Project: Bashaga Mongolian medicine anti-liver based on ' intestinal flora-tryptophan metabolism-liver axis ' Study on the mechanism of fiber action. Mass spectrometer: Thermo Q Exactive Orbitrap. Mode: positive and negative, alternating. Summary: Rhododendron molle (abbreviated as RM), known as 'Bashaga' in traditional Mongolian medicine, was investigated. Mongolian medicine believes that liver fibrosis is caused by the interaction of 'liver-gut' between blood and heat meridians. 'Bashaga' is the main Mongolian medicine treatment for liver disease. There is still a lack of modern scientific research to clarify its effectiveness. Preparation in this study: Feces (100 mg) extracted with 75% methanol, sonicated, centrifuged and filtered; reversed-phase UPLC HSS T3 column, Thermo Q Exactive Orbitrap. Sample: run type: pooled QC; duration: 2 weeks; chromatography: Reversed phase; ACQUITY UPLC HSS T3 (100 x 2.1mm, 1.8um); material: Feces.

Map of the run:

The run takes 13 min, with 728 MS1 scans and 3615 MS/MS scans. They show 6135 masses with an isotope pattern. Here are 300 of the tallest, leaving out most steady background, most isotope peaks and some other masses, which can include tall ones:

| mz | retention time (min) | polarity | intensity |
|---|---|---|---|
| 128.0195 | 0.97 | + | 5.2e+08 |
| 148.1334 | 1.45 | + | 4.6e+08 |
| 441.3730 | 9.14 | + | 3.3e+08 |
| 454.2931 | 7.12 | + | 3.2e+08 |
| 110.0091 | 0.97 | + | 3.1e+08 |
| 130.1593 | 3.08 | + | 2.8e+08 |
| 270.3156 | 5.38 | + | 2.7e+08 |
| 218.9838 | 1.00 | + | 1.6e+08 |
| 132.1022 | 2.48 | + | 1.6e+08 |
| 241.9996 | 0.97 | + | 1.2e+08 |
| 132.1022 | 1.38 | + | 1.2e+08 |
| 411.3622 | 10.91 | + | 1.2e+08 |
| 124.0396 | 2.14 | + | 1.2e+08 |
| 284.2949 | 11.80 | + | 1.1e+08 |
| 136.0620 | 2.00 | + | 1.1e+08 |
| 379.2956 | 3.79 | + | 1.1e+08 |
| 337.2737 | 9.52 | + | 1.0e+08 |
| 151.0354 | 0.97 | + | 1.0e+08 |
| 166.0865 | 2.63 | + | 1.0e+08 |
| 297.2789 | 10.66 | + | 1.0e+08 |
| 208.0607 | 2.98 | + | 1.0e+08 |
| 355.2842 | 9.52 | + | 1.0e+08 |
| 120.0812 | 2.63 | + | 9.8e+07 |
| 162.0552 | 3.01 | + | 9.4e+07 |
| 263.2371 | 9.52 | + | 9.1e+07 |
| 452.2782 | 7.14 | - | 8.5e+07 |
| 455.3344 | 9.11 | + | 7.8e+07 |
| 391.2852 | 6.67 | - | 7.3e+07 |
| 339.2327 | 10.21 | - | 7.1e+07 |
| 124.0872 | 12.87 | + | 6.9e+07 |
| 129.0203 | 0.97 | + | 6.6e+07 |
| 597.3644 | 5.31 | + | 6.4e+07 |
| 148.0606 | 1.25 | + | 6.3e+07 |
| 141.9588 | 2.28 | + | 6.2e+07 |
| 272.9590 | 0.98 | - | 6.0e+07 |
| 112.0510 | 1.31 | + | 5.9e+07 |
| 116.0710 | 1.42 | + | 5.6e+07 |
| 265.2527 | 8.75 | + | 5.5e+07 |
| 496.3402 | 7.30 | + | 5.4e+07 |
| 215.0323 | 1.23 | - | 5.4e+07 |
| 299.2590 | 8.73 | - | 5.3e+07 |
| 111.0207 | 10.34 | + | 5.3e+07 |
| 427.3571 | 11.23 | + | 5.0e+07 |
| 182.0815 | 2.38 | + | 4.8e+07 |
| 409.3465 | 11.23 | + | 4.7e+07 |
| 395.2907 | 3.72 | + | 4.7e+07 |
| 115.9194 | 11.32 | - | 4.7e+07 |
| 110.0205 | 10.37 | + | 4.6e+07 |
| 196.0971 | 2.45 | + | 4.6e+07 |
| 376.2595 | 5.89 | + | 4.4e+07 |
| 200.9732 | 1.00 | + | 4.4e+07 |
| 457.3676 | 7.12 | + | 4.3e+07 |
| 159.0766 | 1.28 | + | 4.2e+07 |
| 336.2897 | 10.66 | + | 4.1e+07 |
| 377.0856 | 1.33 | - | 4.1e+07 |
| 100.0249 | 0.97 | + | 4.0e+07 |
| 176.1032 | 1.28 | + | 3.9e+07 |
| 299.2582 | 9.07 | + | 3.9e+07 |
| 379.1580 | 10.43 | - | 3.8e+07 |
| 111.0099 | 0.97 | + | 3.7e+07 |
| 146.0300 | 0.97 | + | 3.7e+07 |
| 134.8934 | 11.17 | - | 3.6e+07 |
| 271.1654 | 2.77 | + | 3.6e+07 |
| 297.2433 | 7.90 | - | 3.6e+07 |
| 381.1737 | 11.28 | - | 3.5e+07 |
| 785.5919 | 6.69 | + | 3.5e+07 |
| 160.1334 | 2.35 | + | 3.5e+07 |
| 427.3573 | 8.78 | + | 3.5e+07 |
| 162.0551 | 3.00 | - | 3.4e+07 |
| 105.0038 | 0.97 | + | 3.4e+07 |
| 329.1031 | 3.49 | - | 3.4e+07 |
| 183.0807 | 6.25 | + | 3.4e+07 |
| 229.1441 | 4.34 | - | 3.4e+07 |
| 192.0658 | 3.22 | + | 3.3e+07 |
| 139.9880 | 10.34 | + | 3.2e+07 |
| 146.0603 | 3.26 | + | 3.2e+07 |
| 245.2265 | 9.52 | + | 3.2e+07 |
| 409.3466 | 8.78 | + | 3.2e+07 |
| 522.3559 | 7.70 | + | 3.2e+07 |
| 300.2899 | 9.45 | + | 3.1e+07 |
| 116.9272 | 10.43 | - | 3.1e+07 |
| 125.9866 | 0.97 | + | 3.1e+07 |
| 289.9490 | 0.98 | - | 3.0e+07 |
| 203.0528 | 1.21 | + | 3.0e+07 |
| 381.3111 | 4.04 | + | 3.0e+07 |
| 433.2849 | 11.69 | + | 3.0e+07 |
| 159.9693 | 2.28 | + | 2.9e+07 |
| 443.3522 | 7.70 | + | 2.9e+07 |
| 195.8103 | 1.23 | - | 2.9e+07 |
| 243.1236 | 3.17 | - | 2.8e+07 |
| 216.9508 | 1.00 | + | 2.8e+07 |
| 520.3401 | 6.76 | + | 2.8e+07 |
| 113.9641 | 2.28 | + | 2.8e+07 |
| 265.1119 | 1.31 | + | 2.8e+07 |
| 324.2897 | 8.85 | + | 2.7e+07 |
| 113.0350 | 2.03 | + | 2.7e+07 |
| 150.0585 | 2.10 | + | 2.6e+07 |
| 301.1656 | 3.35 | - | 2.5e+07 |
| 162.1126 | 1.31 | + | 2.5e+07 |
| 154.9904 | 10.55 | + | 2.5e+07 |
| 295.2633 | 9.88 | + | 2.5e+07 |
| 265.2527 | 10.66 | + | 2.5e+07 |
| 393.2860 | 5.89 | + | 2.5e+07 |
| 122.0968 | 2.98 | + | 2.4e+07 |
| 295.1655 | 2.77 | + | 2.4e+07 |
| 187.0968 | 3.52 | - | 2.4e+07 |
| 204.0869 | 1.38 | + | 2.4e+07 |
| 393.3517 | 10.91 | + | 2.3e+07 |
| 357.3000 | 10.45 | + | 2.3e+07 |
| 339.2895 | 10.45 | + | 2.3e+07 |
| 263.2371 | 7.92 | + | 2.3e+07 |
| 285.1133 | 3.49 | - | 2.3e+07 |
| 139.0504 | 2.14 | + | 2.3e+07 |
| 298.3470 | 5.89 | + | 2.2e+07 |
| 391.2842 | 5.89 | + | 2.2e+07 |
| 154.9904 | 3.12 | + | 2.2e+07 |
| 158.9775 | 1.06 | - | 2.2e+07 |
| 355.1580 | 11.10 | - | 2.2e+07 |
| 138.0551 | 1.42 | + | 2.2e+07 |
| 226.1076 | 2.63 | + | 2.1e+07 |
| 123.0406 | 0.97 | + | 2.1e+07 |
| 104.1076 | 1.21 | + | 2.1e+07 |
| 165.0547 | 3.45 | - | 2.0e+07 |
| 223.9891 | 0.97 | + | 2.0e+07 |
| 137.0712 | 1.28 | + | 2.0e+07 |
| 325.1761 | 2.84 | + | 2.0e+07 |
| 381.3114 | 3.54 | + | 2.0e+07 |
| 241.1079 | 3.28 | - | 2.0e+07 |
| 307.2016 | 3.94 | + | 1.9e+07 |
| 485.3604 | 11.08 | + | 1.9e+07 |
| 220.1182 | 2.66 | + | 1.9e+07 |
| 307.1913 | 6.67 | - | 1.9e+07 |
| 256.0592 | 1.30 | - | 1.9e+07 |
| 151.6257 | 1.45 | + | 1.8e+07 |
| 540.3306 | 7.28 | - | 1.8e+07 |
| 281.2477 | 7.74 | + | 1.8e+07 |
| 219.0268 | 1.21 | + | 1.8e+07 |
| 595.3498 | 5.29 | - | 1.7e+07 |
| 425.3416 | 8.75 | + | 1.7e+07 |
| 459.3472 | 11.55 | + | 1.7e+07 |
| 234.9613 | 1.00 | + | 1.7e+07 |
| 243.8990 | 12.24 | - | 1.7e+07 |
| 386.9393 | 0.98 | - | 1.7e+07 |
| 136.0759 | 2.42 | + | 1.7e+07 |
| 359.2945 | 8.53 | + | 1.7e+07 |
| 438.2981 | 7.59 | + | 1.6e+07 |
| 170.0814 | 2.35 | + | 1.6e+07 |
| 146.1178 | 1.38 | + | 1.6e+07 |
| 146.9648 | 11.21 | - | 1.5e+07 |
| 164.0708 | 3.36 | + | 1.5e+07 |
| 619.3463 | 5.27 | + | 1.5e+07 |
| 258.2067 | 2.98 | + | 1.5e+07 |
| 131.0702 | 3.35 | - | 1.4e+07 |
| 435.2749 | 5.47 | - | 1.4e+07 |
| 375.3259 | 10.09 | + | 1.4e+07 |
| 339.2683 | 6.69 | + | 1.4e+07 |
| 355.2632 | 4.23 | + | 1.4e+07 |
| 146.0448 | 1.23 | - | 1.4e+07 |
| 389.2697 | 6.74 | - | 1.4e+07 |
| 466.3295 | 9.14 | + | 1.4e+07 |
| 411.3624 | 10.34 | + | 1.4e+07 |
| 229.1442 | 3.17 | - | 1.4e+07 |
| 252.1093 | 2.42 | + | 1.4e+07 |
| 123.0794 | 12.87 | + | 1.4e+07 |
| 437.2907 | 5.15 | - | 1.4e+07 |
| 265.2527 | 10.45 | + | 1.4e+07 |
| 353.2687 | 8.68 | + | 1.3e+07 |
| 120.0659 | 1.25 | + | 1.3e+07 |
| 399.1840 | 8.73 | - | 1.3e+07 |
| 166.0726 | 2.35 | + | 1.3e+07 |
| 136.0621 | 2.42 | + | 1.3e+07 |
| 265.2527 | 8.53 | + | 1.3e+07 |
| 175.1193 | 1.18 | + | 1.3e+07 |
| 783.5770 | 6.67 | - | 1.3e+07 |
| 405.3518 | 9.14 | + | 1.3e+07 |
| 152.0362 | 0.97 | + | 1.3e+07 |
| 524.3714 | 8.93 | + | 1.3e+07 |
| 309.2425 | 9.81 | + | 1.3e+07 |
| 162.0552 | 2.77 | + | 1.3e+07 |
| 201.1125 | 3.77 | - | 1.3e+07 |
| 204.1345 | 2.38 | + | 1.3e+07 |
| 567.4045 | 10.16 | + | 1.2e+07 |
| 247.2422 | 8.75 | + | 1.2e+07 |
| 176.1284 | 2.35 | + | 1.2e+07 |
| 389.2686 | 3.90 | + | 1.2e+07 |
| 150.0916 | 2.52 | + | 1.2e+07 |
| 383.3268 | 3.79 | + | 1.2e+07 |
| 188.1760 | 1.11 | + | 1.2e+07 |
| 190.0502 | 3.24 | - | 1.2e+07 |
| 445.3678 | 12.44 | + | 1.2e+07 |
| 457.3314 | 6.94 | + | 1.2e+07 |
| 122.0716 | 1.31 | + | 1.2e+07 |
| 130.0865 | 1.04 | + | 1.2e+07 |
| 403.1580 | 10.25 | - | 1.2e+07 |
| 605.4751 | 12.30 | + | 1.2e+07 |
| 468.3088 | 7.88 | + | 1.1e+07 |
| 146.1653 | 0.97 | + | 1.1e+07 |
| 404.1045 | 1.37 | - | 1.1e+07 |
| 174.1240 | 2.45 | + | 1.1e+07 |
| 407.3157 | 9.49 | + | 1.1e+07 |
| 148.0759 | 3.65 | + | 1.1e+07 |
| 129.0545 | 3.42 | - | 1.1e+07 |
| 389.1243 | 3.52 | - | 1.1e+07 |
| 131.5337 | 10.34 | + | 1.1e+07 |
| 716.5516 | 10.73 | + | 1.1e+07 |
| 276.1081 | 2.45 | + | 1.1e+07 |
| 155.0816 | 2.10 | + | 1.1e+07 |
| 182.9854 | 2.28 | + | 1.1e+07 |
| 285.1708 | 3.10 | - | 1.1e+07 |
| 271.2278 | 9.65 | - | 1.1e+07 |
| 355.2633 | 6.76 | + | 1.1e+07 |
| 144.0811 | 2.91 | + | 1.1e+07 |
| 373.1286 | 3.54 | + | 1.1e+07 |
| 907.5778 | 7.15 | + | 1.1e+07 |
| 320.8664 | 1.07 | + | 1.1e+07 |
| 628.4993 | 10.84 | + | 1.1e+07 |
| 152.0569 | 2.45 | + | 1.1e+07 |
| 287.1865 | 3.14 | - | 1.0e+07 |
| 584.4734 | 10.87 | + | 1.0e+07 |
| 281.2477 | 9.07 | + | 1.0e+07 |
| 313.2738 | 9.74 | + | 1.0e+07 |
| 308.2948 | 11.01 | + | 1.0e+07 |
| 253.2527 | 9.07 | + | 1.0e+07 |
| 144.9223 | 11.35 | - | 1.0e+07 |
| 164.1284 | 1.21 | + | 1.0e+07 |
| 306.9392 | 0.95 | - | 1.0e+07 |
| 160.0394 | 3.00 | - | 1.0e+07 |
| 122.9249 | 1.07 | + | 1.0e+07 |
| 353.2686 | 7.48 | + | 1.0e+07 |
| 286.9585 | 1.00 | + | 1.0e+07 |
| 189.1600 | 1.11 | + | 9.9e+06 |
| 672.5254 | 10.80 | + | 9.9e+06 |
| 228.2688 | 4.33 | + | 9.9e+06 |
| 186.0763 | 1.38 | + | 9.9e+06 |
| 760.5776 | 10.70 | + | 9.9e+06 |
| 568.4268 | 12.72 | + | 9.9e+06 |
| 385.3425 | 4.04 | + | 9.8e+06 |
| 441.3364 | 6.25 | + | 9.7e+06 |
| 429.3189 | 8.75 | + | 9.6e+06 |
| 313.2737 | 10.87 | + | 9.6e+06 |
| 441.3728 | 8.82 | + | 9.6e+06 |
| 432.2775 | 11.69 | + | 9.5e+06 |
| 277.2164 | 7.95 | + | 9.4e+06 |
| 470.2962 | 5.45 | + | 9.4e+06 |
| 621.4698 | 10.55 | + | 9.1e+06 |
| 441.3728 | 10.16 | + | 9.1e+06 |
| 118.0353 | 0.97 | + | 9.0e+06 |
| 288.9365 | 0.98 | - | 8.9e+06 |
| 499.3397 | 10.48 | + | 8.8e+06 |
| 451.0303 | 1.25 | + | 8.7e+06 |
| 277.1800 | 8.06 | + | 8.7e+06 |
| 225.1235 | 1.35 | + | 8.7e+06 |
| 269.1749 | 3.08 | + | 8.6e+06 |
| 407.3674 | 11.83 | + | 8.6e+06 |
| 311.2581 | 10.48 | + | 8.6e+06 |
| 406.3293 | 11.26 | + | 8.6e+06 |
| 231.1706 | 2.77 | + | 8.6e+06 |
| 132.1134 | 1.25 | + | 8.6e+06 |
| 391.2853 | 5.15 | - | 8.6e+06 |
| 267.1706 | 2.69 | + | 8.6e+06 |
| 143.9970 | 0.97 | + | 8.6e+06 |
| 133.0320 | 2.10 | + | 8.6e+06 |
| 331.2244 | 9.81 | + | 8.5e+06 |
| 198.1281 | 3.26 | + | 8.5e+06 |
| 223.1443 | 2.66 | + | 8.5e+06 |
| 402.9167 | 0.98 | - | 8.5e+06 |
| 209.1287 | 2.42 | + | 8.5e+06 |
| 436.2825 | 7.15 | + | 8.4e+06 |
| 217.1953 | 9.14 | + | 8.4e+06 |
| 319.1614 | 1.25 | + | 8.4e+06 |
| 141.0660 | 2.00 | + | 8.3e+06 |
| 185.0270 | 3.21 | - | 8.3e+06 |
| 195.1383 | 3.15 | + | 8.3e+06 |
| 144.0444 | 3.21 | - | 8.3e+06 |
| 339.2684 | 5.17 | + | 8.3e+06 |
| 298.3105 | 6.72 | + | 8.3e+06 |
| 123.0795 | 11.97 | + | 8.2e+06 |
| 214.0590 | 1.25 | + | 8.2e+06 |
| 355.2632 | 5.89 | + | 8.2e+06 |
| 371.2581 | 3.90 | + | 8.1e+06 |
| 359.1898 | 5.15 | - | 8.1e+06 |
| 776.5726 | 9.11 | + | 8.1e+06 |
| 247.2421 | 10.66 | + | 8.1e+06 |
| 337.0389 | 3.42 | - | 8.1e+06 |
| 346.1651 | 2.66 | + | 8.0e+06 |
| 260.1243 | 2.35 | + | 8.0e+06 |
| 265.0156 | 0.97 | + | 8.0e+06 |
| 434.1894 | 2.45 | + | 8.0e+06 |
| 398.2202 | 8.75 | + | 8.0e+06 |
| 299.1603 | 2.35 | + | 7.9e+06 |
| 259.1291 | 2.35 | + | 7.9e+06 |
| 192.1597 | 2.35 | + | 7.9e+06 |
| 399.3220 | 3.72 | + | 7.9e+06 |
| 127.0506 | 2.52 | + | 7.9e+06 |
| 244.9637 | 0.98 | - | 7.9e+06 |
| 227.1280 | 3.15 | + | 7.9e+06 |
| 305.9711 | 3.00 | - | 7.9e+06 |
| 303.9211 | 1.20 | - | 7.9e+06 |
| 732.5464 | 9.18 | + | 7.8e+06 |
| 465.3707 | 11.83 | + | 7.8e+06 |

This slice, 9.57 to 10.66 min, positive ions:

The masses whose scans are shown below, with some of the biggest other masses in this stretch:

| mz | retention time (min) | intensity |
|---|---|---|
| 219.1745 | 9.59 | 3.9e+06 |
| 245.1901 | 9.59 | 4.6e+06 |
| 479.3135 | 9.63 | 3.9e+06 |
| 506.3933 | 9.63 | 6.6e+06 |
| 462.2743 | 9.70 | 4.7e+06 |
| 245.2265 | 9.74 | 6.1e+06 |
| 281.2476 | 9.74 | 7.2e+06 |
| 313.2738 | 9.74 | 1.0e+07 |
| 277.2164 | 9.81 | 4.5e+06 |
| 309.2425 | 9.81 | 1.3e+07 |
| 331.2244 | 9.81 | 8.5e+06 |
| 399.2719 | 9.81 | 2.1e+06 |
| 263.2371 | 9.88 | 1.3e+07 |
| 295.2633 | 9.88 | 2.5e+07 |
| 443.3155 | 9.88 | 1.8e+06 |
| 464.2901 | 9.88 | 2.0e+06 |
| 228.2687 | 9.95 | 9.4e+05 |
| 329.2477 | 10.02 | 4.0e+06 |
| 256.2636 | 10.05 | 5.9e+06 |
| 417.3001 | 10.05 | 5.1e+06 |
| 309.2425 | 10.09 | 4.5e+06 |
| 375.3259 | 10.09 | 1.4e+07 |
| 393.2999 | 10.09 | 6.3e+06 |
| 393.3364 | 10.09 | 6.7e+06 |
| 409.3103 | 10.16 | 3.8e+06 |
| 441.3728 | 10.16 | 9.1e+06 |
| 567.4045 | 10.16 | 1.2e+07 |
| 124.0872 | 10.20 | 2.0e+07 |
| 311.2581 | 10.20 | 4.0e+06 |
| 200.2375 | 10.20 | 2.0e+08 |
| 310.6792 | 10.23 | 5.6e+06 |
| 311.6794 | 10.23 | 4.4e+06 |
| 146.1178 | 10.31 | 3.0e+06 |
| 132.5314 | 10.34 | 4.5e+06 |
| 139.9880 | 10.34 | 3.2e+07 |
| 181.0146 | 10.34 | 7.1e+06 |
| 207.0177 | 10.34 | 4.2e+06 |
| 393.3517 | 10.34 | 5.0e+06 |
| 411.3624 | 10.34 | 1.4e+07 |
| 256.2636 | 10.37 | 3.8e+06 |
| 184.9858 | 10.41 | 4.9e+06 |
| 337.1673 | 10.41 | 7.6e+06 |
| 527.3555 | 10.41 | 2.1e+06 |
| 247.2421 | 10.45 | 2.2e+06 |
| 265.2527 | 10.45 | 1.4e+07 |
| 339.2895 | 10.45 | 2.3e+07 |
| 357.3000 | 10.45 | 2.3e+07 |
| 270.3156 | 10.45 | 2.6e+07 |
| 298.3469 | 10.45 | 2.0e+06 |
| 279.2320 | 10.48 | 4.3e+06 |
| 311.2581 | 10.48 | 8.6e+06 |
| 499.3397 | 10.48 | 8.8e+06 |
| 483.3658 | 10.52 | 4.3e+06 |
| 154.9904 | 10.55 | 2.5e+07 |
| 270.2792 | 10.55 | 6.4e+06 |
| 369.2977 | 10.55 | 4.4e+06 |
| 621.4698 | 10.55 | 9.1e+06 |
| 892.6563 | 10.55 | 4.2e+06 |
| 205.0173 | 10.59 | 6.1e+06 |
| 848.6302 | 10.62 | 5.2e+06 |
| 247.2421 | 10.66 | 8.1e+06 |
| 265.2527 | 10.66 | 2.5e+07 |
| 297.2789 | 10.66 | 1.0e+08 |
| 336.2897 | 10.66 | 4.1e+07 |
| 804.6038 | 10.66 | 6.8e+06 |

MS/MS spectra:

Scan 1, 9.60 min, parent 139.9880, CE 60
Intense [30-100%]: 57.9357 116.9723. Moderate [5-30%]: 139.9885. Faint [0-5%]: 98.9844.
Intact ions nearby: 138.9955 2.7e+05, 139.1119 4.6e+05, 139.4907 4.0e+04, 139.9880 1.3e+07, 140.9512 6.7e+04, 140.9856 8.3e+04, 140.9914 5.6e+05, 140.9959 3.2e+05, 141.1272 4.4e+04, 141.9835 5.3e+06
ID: Likely inorganic or metal-containing ion. Confidence 0.80.

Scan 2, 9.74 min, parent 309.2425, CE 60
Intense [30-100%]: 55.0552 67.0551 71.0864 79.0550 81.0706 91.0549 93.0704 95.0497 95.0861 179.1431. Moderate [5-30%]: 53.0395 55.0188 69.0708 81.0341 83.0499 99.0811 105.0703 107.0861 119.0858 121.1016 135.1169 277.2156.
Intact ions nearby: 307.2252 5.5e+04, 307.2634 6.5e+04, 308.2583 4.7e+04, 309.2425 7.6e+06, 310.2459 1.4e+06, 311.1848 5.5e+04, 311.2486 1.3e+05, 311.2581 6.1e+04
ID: A weak lead: FA 18:3;O methyl ester, C19H32O3, [M+H]+. Confidence 0.62.
Peak formulas, by exact mass:
m/z 53.0395 C4H5+
m/z 55.0188 C3H3O+
m/z 55.0552 C4H7+
m/z 67.0551 C5H7+
m/z 69.0708 C5H9+
m/z 71.0864 C5H11+
m/z 79.0550 C6H7+
m/z 81.0341 C5H5O+
m/z 81.0706 C6H9+
m/z 83.0499 C5H7O+
m/z 91.0549 C7H7+
m/z 93.0704 C7H9+
m/z 95.0497 C6H7O+
m/z 95.0861 C7H11+
m/z 99.0811 C6H11O+
m/z 105.0703 C8H9+
m/z 107.0861 C8H11+
m/z 119.0858 C9H11+
m/z 121.1016 C9H13+
m/z 135.1169 C10H15+
m/z 179.1431 C12H19O+

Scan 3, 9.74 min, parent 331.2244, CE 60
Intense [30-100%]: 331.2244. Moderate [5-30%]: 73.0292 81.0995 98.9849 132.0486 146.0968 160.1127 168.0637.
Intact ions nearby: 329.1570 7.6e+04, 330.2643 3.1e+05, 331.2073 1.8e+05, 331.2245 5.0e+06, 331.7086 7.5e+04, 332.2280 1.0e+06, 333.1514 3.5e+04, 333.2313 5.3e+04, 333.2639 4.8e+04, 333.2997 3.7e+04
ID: Comes out with scan 2, and together they fit one molecule, C19H32O3, as [M+H]+ there and [M+Na]+ here. So this ion is probably C19H32NaO3+.

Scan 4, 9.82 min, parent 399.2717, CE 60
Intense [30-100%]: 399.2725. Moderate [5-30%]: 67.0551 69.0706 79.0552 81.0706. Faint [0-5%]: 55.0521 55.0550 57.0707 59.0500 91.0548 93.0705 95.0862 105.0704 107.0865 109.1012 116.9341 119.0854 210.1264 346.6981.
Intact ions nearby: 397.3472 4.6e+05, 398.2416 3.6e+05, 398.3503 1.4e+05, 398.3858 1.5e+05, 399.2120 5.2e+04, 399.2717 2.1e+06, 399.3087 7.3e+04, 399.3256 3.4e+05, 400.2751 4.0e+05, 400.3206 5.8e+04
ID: Likely formula C20H40O6 ([M+Na]+, ion C20H40NaO6+). Confidence 0.90. Class: Carboxylic acids and derivatives. Another ion of the same compound would help confirm this.
Peak formulas, by exact mass:
m/z 55.0550 C4H7+
m/z 57.0707 C4H9+
m/z 59.0500 C3H7O+
m/z 67.0551 C5H7+
m/z 69.0706 C5H9+
m/z 79.0552 C6H7+
m/z 81.0706 C6H9+
m/z 91.0548 C7H7+
m/z 93.0705 C7H9+
m/z 95.0862 C7H11+
m/z 105.0704 C8H9+
m/z 107.0865 C8H11+
m/z 109.1012 C8H13+
m/z 119.0854 C9H11+
m/z 210.1264 C12H18O3+•
m/z 399.2725 C20H40NaO6+ (precursor)

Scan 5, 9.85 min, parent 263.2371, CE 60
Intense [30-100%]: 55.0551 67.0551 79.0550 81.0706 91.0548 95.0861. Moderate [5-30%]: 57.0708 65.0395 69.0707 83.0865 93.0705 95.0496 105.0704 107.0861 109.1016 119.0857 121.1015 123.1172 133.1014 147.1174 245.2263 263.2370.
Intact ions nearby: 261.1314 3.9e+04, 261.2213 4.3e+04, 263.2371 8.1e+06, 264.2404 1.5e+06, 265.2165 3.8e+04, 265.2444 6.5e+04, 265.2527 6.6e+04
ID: Composition C18H31O+; not identified further. Confidence 1.00. Class: Fatty Acyls.
Peak formulas, by exact mass:
m/z 55.0551 C4H7+
m/z 57.0708 C4H9+
m/z 65.0395 C5H5+
m/z 67.0551 C5H7+
m/z 69.0707 C5H9+
m/z 79.0550 C6H7+
m/z 81.0706 C6H9+
m/z 83.0865 C6H11+
m/z 91.0548 C7H7+
m/z 93.0705 C7H9+
m/z 95.0496 C6H7O+
m/z 95.0861 C7H11+
m/z 105.0704 C8H9+
m/z 107.0861 C8H11+
m/z 109.1016 C8H13+
m/z 119.0857 C9H11+
m/z 121.1015 C9H13+
m/z 123.1172 C9H15+
m/z 133.1014 C10H13+
m/z 147.1174 C11H15+
m/z 263.2370 C18H31O+ (precursor)

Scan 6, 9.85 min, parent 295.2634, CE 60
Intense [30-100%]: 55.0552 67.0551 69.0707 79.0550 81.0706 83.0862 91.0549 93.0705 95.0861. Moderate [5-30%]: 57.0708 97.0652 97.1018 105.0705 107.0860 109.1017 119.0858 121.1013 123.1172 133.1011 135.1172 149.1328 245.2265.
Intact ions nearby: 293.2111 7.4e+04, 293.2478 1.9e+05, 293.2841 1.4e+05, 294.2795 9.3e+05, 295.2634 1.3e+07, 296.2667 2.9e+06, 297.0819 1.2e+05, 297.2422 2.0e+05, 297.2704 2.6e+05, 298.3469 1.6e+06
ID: A weak lead: FA 18:1;O methyl ester, C19H36O3, [M+H-H2O]+. Confidence 0.65.
Peak formulas, by exact mass:
m/z 55.0552 C4H7+
m/z 57.0708 C4H9+
m/z 67.0551 C5H7+
m/z 69.0707 C5H9+
m/z 79.0550 C6H7+
m/z 81.0706 C6H9+
m/z 83.0862 C6H11+
m/z 91.0549 C7H7+
m/z 93.0705 C7H9+
m/z 95.0861 C7H11+
m/z 97.0652 C6H9O+
m/z 97.1018 C7H13+
m/z 105.0705 C8H9+
m/z 107.0860 C8H11+
m/z 109.1017 C8H13+
m/z 119.0858 C9H11+
m/z 121.1013 C9H13+
m/z 123.1172 C9H15+
m/z 133.1011 C10H13+
m/z 135.1172 C10H15+
m/z 149.1328 C11H17+

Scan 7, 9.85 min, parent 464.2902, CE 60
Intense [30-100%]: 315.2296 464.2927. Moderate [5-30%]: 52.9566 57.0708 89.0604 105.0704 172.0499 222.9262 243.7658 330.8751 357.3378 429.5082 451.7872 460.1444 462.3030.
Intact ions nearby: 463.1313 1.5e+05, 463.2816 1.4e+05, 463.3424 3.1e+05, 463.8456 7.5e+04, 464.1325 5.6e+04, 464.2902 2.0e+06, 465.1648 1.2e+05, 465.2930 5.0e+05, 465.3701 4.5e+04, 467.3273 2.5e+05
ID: Fragments with one fitting formula: 105.0704 C8H9+, 89.0604 C4H9O2+. No confident formula. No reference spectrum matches.

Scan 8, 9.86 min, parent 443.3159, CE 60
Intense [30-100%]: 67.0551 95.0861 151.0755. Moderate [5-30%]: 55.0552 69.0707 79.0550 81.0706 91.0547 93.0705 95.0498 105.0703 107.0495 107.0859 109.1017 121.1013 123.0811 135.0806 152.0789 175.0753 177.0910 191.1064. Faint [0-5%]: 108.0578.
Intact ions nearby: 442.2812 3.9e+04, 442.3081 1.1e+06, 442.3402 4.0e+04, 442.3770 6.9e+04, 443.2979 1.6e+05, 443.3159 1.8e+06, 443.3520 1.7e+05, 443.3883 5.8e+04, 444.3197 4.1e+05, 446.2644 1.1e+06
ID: Likely formula C28H42O4 ([M+H]+, ion C28H43O4+). Confidence 0.76. Class: Prenol lipids.
Peak formulas, by exact mass:
m/z 55.0552 C4H7+
m/z 67.0551 C5H7+
m/z 69.0707 C5H9+
m/z 79.0550 C6H7+
m/z 81.0706 C6H9+
m/z 91.0547 C7H7+
m/z 93.0705 C7H9+
m/z 95.0498 C6H7O+
m/z 95.0861 C7H11+
m/z 105.0703 C8H9+
m/z 107.0495 C7H7O+
m/z 107.0859 C8H11+
m/z 109.1017 C8H13+
m/z 121.1013 C9H13+
m/z 123.0811 C8H11O+
m/z 135.0806 C9H11O+
m/z 151.0755 C9H11O2+
m/z 175.0753 C11H11O2+
m/z 177.0910 C11H13O2+

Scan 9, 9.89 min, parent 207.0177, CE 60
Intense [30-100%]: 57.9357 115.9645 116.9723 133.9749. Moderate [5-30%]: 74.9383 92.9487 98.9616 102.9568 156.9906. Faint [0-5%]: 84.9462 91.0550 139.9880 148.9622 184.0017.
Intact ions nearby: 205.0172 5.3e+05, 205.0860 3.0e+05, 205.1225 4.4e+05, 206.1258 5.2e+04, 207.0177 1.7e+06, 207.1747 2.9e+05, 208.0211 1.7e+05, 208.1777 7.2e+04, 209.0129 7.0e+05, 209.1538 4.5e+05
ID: Likely inorganic or metal-containing ion. Confidence 0.80.

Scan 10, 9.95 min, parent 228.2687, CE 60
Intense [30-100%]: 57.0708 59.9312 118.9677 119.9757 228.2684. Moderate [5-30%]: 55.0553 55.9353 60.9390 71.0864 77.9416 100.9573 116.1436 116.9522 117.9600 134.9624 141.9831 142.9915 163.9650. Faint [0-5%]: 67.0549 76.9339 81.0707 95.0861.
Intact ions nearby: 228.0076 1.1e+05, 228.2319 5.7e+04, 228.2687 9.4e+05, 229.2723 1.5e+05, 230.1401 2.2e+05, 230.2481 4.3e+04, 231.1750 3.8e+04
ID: Ion formula probably C15H34N+. Much of the strong signal is not assigned to this ion.

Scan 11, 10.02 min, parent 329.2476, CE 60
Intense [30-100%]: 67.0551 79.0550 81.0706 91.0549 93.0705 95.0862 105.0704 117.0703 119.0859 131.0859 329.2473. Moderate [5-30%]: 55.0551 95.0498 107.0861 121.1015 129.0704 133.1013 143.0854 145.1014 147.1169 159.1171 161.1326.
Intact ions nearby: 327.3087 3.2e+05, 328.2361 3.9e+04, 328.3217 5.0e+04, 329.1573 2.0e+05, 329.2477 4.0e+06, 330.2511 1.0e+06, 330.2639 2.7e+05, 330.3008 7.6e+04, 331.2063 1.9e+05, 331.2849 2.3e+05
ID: A weak lead: FA 22:6, C22H32O2, [M+H]+. Confidence 0.52.
Peak formulas, by exact mass:
m/z 55.0551 C4H7+
m/z 67.0551 C5H7+
m/z 79.0550 C6H7+
m/z 81.0706 C6H9+
m/z 91.0549 C7H7+
m/z 93.0705 C7H9+
m/z 95.0498 C6H7O+
m/z 95.0862 C7H11+
m/z 105.0704 C8H9+
m/z 107.0861 C8H11+
m/z 117.0703 C9H9+
m/z 119.0859 C9H11+
m/z 121.1015 C9H13+
m/z 129.0704 C10H9+
m/z 131.0859 C10H11+
m/z 133.1013 C10H13+
m/z 143.0854 C11H11+
m/z 145.1014 C11H13+
m/z 147.1169 C11H15+
m/z 159.1171 C12H15+
m/z 161.1326 C12H17+
m/z 329.2473 C22H33O2+ (precursor)

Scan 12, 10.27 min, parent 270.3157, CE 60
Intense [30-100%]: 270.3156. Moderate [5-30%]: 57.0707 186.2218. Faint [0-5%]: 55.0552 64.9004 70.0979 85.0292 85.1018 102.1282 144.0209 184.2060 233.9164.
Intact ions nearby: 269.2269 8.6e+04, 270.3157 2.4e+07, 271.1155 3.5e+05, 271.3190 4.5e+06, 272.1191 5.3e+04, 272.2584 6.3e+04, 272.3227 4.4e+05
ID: Composition C18H40N+; not identified further. Confidence 1.00. Class: Organonitrogen compounds.
Peak formulas, by exact mass:
m/z 55.0552 C4H7+
m/z 57.0707 C4H9+
m/z 85.1018 C6H13+
m/z 102.1282 C6H16N+
m/z 184.2060 C12H26N+ loss of C6H14
m/z 186.2218 C12H28N+ loss of C6H12
m/z 270.3156 C18H40N+ (precursor)

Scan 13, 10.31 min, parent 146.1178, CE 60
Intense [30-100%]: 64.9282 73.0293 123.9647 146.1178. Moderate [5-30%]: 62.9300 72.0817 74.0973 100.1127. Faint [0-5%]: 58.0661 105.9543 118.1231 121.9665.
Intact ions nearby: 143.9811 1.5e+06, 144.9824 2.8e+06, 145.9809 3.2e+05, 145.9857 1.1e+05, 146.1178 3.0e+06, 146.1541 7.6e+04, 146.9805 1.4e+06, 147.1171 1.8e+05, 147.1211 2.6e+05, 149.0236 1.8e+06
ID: Composition C7H16NO2+; not identified further. Confidence 1.00.
Peak formulas, by exact mass:
m/z 72.0817 C4H10N+ loss of C3H6O2
m/z 73.0293 C3H5O2+ loss of C4H11N
m/z 74.0973 C4H12N+ loss of C3H4O2
m/z 100.1127 C6H14N+ loss of CH2O2
m/z 146.1178 C7H16NO2+ (precursor)

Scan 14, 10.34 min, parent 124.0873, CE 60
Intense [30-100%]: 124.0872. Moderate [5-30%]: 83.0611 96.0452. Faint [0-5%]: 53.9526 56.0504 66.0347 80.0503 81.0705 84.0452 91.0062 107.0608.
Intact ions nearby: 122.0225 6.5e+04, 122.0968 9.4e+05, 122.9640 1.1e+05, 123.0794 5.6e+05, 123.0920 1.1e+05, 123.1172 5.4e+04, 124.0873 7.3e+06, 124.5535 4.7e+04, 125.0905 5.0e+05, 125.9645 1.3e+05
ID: Composition C6H10N3+; not identified further. Confidence 1.00.
Peak formulas, by exact mass:
m/z 56.0504 C3H6N+ loss of C3H4N2
m/z 66.0347 C4H4N+ loss of C2H6N2
m/z 80.0503 C5H6N+ loss of CH4N2
m/z 83.0611 C4H7N2+ loss of C2H3N
m/z 107.0608 C6H7N2+ loss of NH3
m/z 124.0872 C6H10N3+ (precursor)

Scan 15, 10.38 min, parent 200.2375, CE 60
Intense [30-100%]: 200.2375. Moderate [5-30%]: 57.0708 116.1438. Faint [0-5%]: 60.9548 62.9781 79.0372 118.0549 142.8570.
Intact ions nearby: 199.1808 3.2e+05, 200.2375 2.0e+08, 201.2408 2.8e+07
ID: Composition C13H30N+; not identified further. Confidence 0.98. Class: Organonitrogen compounds.
Peak formulas, by exact mass:
m/z 57.0708 C4H9+
m/z 116.1438 C7H18N+ loss of C6H12
m/z 200.2375 C13H30N+ (precursor)

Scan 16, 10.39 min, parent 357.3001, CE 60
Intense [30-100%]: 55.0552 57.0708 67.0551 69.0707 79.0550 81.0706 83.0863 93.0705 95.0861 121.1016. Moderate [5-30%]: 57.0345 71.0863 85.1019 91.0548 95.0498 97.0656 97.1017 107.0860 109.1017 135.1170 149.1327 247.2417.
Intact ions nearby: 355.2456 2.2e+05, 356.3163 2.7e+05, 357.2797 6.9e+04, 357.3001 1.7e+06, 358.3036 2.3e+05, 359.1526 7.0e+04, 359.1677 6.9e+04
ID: A weak lead: MG 18:1, C21H40O4, [M+H]+. Confidence 0.50.
Peak formulas, by exact mass:
m/z 55.0552 C4H7+
m/z 57.0345 C3H5O+
m/z 57.0708 C4H9+
m/z 67.0551 C5H7+
m/z 69.0707 C5H9+
m/z 71.0863 C5H11+
m/z 79.0550 C6H7+
m/z 81.0706 C6H9+
m/z 83.0863 C6H11+
m/z 85.1019 C6H13+
m/z 91.0548 C7H7+
m/z 93.0705 C7H9+
m/z 95.0498 C6H7O+
m/z 95.0861 C7H11+
m/z 97.0656 C6H9O+
m/z 97.1017 C7H13+
m/z 107.0860 C8H11+
m/z 109.1017 C8H13+
m/z 121.1016 C9H13+
m/z 135.1170 C10H15+
m/z 149.1327 C11H17+

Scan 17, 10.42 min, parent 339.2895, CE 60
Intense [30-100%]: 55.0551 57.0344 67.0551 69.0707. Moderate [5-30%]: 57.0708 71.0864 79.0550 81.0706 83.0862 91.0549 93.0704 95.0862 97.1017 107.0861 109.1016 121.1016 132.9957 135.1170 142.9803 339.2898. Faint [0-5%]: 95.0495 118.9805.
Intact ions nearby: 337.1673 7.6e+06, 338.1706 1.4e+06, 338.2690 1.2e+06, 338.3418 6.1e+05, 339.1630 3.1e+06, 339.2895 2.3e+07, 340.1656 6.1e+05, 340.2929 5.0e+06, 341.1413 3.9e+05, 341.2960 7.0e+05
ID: Comes out with scan 16, and together they fit one molecule, C21H40O4, as [M+H]+ there and [M+H-H2O]+ here. So this ion is probably C21H39O3+.
Ranked candidates for C21H38O3 [M+H]+:
Glycidyl oleate, CCCCCCCCC=CCCCCCCCC(=O)OCC1CO1 (0.49)
something else (0.51)
Peak formulas, by exact mass:
m/z 55.0551 C4H7+
m/z 57.0344 C3H5O+
m/z 57.0708 C4H9+
m/z 67.0551 C5H7+
m/z 69.0707 C5H9+
m/z 71.0864 C5H11+
m/z 79.0550 C6H7+
m/z 81.0706 C6H9+
m/z 83.0862 C6H11+
m/z 91.0549 C7H7+
m/z 93.0704 C7H9+
m/z 95.0862 C7H11+
m/z 97.1017 C7H13+
m/z 107.0861 C8H11+
m/z 109.1016 C8H13+
m/z 121.1016 C9H13+
m/z 135.1170 C10H15+
m/z 339.2898 C21H39O3+ (precursor)

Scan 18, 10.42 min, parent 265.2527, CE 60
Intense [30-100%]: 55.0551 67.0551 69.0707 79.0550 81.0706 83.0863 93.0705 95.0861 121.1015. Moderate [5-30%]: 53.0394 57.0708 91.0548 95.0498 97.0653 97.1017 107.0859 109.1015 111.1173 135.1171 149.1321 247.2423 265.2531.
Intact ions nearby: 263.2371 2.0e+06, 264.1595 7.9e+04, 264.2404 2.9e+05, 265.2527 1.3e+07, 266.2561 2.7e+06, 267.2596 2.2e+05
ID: Composition C18H33O+; not identified further. Confidence 1.00.
Peak formulas, by exact mass:
m/z 53.0394 C4H5+
m/z 55.0551 C4H7+
m/z 57.0708 C4H9+
m/z 67.0551 C5H7+
m/z 69.0707 C5H9+
m/z 79.0550 C6H7+
m/z 81.0706 C6H9+
m/z 83.0863 C6H11+
m/z 91.0548 C7H7+
m/z 93.0705 C7H9+
m/z 95.0498 C6H7O+
m/z 95.0861 C7H11+
m/z 97.0653 C6H9O+
m/z 97.1017 C7H13+
m/z 107.0859 C8H11+
m/z 109.1015 C8H13+
m/z 111.1173 C8H15+
m/z 121.1015 C9H13+
m/z 135.1171 C10H15+
m/z 247.2423 C18H31+ loss of H2O
m/z 265.2531 C18H33O+ (precursor)

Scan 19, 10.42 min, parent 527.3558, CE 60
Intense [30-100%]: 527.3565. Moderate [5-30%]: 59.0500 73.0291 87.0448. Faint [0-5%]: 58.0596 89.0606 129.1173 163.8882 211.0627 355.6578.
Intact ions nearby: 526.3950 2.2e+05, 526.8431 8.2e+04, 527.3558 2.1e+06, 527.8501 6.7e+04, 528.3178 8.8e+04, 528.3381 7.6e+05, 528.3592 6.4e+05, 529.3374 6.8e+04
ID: Fragments with one fitting formula: 89.0606 C4H9O2+, 87.0448 C4H7O2+, 73.0291 C3H5O2+. No confident formula. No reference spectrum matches.

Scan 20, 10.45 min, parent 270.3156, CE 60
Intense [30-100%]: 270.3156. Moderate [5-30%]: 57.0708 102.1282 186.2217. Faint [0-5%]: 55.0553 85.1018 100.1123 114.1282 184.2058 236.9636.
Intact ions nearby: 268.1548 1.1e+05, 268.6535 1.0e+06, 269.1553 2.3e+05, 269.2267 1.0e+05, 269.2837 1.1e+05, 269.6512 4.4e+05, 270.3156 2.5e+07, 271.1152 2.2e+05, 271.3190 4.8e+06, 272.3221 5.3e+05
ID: Composition C18H40N+; not identified further. Confidence 1.00.
Peak formulas, by exact mass:
m/z 55.0553 C4H7+
m/z 57.0708 C4H9+
m/z 85.1018 C6H13+
m/z 100.1123 C6H14N+
m/z 102.1282 C6H16N+
m/z 114.1282 C7H16N+
m/z 186.2217 C12H28N+ loss of C6H12
m/z 270.3156 C18H40N+ (precursor)

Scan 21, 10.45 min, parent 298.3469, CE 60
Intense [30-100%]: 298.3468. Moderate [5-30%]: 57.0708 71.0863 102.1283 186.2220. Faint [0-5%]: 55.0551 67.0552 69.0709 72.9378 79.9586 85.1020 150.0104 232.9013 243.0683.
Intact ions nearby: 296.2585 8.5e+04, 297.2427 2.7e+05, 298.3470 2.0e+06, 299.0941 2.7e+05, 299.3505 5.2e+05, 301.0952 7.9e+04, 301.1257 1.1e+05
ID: Composition C20H44N+; not identified further. Confidence 1.00. Class: Organonitrogen compounds.
Peak formulas, by exact mass:
m/z 55.0551 C4H7+
m/z 57.0708 C4H9+
m/z 69.0709 C5H9+
m/z 71.0863 C5H11+
m/z 85.1020 C6H13+
m/z 102.1283 C6H16N+
m/z 186.2220 C12H28N+
m/z 298.3468 C20H44N+ (precursor)

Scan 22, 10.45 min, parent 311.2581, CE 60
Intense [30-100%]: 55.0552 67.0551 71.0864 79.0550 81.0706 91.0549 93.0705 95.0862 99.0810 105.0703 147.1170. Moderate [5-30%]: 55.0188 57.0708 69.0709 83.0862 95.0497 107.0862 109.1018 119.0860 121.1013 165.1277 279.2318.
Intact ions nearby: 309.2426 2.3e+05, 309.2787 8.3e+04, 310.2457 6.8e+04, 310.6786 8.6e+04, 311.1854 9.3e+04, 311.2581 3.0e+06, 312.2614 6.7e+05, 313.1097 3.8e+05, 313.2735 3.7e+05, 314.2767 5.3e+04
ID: A weak lead: FA 18:2;O methyl ester, C19H34O3, [M+H]+. Confidence 0.65.
Peak formulas, by exact mass:
m/z 55.0188 C3H3O+
m/z 55.0552 C4H7+
m/z 57.0708 C4H9+
m/z 67.0551 C5H7+
m/z 69.0709 C5H9+
m/z 71.0864 C5H11+
m/z 79.0550 C6H7+
m/z 81.0706 C6H9+
m/z 83.0862 C6H11+
m/z 91.0549 C7H7+
m/z 93.0705 C7H9+
m/z 95.0497 C6H7O+
m/z 95.0862 C7H11+
m/z 99.0810 C6H11O+
m/z 105.0703 C8H9+
m/z 107.0862 C8H11+
m/z 109.1018 C8H13+
m/z 119.0860 C9H11+
m/z 121.1013 C9H13+
m/z 147.1170 C11H15+
m/z 165.1277 C11H17O+

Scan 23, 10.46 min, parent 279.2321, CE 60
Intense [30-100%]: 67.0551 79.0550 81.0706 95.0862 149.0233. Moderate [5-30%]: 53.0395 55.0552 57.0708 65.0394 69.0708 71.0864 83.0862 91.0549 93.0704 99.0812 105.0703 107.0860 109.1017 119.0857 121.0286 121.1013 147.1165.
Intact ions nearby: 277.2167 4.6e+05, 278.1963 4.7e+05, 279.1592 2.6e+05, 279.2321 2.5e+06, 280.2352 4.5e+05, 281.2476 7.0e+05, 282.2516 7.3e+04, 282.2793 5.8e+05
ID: A weak lead: FA 18:2;O, C18H32O3, [M+H-H2O]+. Confidence 0.53.
Peak formulas, by exact mass:
m/z 53.0395 C4H5+
m/z 55.0552 C4H7+
m/z 57.0708 C4H9+
m/z 65.0394 C5H5+
m/z 67.0551 C5H7+
m/z 69.0708 C5H9+
m/z 71.0864 C5H11+
m/z 79.0550 C6H7+
m/z 81.0706 C6H9+
m/z 83.0862 C6H11+
m/z 91.0549 C7H7+
m/z 93.0704 C7H9+
m/z 95.0862 C7H11+
m/z 99.0812 C6H11O+
m/z 105.0703 C8H9+
m/z 107.0860 C8H11+
m/z 109.1017 C8H13+
m/z 119.0857 C9H11+
m/z 121.1013 C9H13+

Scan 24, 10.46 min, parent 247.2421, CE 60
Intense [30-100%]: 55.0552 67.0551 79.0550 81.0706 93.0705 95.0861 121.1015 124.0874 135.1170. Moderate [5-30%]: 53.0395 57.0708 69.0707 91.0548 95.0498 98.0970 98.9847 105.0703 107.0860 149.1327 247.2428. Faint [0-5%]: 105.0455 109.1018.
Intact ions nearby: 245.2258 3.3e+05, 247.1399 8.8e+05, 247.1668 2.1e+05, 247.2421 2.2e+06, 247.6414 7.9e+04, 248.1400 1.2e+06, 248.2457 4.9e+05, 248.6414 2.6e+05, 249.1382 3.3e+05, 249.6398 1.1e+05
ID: Elutes with scan 18, whose fragments include this mass, so it may be a piece broken off in the ion source. Going by this scan only: Composition C18H31+; not identified further. Confidence 0.99.
Ranked candidates:
octadeca-3,6,9,12-tetraene, CCC=CCC=CCC=CCC=CCCCCC as [M+H]+ (0.19)
octadeca-7,9,12-trien-6-ol, CCCCCC=CCC=CC=CC(O)CCCCC as [M+H-H2O]+ (0.07)
something else (0.74)
Peak formulas, by exact mass:
m/z 53.0395 C4H5+
m/z 55.0552 C4H7+
m/z 57.0708 C4H9+
m/z 67.0551 C5H7+
m/z 69.0707 C5H9+
m/z 79.0550 C6H7+
m/z 81.0706 C6H9+
m/z 91.0548 C7H7+
m/z 93.0705 C7H9+
m/z 95.0861 C7H11+
m/z 105.0703 C8H9+
m/z 107.0860 C8H11+
m/z 109.1018 C8H13+
m/z 121.1015 C9H13+
m/z 135.1170 C10H15+
m/z 149.1327 C11H17+ loss of C7H14
m/z 247.2428 C18H31+ (precursor)

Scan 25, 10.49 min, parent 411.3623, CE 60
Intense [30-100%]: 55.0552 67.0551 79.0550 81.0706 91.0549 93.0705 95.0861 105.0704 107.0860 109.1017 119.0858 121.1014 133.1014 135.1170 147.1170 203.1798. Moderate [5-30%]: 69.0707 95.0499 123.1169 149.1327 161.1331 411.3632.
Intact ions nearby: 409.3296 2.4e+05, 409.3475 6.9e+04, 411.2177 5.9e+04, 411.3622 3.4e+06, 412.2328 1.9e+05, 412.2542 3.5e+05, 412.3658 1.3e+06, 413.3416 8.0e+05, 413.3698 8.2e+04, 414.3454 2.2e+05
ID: Composition C29H47O+; not identified further. Confidence 1.00.
Peak formulas, by exact mass:
m/z 55.0552 C4H7+
m/z 67.0551 C5H7+
m/z 69.0707 C5H9+
m/z 79.0550 C6H7+
m/z 81.0706 C6H9+
m/z 91.0549 C7H7+
m/z 93.0705 C7H9+
m/z 95.0499 C6H7O+
m/z 95.0861 C7H11+
m/z 105.0704 C8H9+
m/z 107.0860 C8H11+
m/z 109.1017 C8H13+
m/z 119.0858 C9H11+
m/z 121.1014 C9H13+
m/z 123.1169 C9H15+
m/z 133.1014 C10H13+
m/z 135.1170 C10H15+
m/z 147.1170 C11H15+
m/z 149.1327 C11H17+
m/z 161.1331 C12H17+
m/z 203.1798 C15H23+
m/z 411.3632 C29H47O+ (precursor)

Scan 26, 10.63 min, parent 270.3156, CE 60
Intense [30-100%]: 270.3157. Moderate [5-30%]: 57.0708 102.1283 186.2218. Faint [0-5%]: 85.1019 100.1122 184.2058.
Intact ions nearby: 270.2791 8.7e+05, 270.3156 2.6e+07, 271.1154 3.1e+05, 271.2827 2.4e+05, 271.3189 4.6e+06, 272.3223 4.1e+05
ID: Composition C18H40N+; not identified further. Confidence 1.00. Class: Organonitrogen compounds.
Peak formulas, by exact mass:
m/z 57.0708 C4H9+
m/z 85.1019 C6H13+
m/z 102.1283 C6H16N+
m/z 186.2218 C12H28N+ loss of C6H12
m/z 270.3157 C18H40N+ (precursor)

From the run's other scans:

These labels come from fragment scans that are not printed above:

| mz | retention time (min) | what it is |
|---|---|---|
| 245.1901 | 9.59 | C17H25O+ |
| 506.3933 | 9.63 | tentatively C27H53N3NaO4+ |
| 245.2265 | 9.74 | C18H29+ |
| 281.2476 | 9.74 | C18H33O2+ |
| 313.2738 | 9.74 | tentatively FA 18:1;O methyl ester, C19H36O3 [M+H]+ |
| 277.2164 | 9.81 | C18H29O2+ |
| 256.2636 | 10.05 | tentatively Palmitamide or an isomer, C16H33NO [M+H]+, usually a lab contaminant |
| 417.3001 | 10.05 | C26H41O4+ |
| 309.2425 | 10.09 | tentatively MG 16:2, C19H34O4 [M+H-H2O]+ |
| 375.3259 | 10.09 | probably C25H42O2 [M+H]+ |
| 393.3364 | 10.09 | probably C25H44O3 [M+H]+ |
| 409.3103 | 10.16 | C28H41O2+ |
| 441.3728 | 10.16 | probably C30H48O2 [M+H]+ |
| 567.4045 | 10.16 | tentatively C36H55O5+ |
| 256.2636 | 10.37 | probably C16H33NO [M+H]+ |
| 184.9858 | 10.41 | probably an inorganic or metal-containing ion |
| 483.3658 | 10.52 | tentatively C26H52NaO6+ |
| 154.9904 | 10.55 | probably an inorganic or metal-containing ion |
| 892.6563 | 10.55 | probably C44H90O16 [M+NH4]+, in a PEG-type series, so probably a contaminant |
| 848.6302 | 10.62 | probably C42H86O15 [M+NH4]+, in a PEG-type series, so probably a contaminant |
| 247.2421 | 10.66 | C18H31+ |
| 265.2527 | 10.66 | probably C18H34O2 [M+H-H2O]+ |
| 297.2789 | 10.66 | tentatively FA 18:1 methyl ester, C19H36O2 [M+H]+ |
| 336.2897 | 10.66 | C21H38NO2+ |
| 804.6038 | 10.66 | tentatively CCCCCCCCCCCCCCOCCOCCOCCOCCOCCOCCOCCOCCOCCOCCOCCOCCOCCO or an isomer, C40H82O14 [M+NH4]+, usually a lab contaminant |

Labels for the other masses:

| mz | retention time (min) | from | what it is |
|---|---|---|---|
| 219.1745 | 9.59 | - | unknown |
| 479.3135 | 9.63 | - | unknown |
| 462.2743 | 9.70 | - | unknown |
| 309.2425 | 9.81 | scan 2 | tentatively FA 18:3;O methyl ester, C19H32O3 [M+H]+ |
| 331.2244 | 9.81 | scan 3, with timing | probably [M+Na]+ of the molecule that gives 309.2425 (tentatively FA 18:3;O methyl ester) |
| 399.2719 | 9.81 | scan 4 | probably C20H40O6 [M+Na]+ |
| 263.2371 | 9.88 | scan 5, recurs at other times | C18H31O+ (perhaps background, or a peak's tail) |
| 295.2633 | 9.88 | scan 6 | tentatively FA 18:1;O methyl ester, C19H36O3 [M+H-H2O]+ |
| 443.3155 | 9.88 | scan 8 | probably C28H42O4 [M+H]+ |
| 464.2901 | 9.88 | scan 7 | unknown |
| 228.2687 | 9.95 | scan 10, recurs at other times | tentatively C15H34N+ (the spectrum may be mixed) (perhaps background, or a peak's tail) |
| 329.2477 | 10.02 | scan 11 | tentatively FA 22:6, C22H32O2 [M+H]+ |
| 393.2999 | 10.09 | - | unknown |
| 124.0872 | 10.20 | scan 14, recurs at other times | C6H10N3+ (perhaps background, or a peak's tail) |
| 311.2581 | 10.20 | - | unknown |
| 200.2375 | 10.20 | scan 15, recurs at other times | C13H30N+ (perhaps background, or a peak's tail) |
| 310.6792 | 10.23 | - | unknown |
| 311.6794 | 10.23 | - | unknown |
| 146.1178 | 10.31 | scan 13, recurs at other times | C7H16NO2+ (perhaps background, or a peak's tail) |
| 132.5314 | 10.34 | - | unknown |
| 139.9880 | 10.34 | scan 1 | probably an inorganic or metal-containing ion |
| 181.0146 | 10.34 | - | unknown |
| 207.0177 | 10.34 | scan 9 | probably an inorganic or metal-containing ion |
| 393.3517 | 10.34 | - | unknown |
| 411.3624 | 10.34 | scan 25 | C29H47O+ |
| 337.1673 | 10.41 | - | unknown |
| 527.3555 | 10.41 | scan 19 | unknown |
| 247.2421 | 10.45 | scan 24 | C18H31+ |
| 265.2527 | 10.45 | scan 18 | C18H33O+ |
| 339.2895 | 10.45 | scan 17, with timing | probably [M+H-H2O]+ of the molecule that gives 357.3000 (tentatively MG 18:1) |
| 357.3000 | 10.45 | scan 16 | tentatively MG 18:1, C21H40O4 [M+H]+ |
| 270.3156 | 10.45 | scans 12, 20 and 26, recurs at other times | C18H40N+ (perhaps background, or a peak's tail) |
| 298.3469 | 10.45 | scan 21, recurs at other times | C20H44N+ (perhaps background, or a peak's tail) |
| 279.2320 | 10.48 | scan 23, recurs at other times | tentatively FA 18:2;O, C18H32O3 [M+H-H2O]+ (perhaps background, or a peak's tail) |
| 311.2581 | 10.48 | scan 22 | tentatively FA 18:2;O methyl ester, C19H34O3 [M+H]+ |
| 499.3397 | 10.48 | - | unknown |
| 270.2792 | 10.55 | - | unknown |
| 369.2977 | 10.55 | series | likely a PEG-type polymer or detergent, one of a series with steps of C2H4O |
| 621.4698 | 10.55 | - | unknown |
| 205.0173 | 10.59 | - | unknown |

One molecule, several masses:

- At 9.81 min, 2 masses probably come from one molecule, tentatively FA 18:3;O methyl ester (C19H32O3): 309.2425 [M+H]+ and 331.2244 [M+Na]+.
- At 10.45 min, 2 masses probably come from one molecule, tentatively MG 18:1 (C21H40O4): 357.3000 [M+H]+ and 339.2895 [M+H-H2O]+.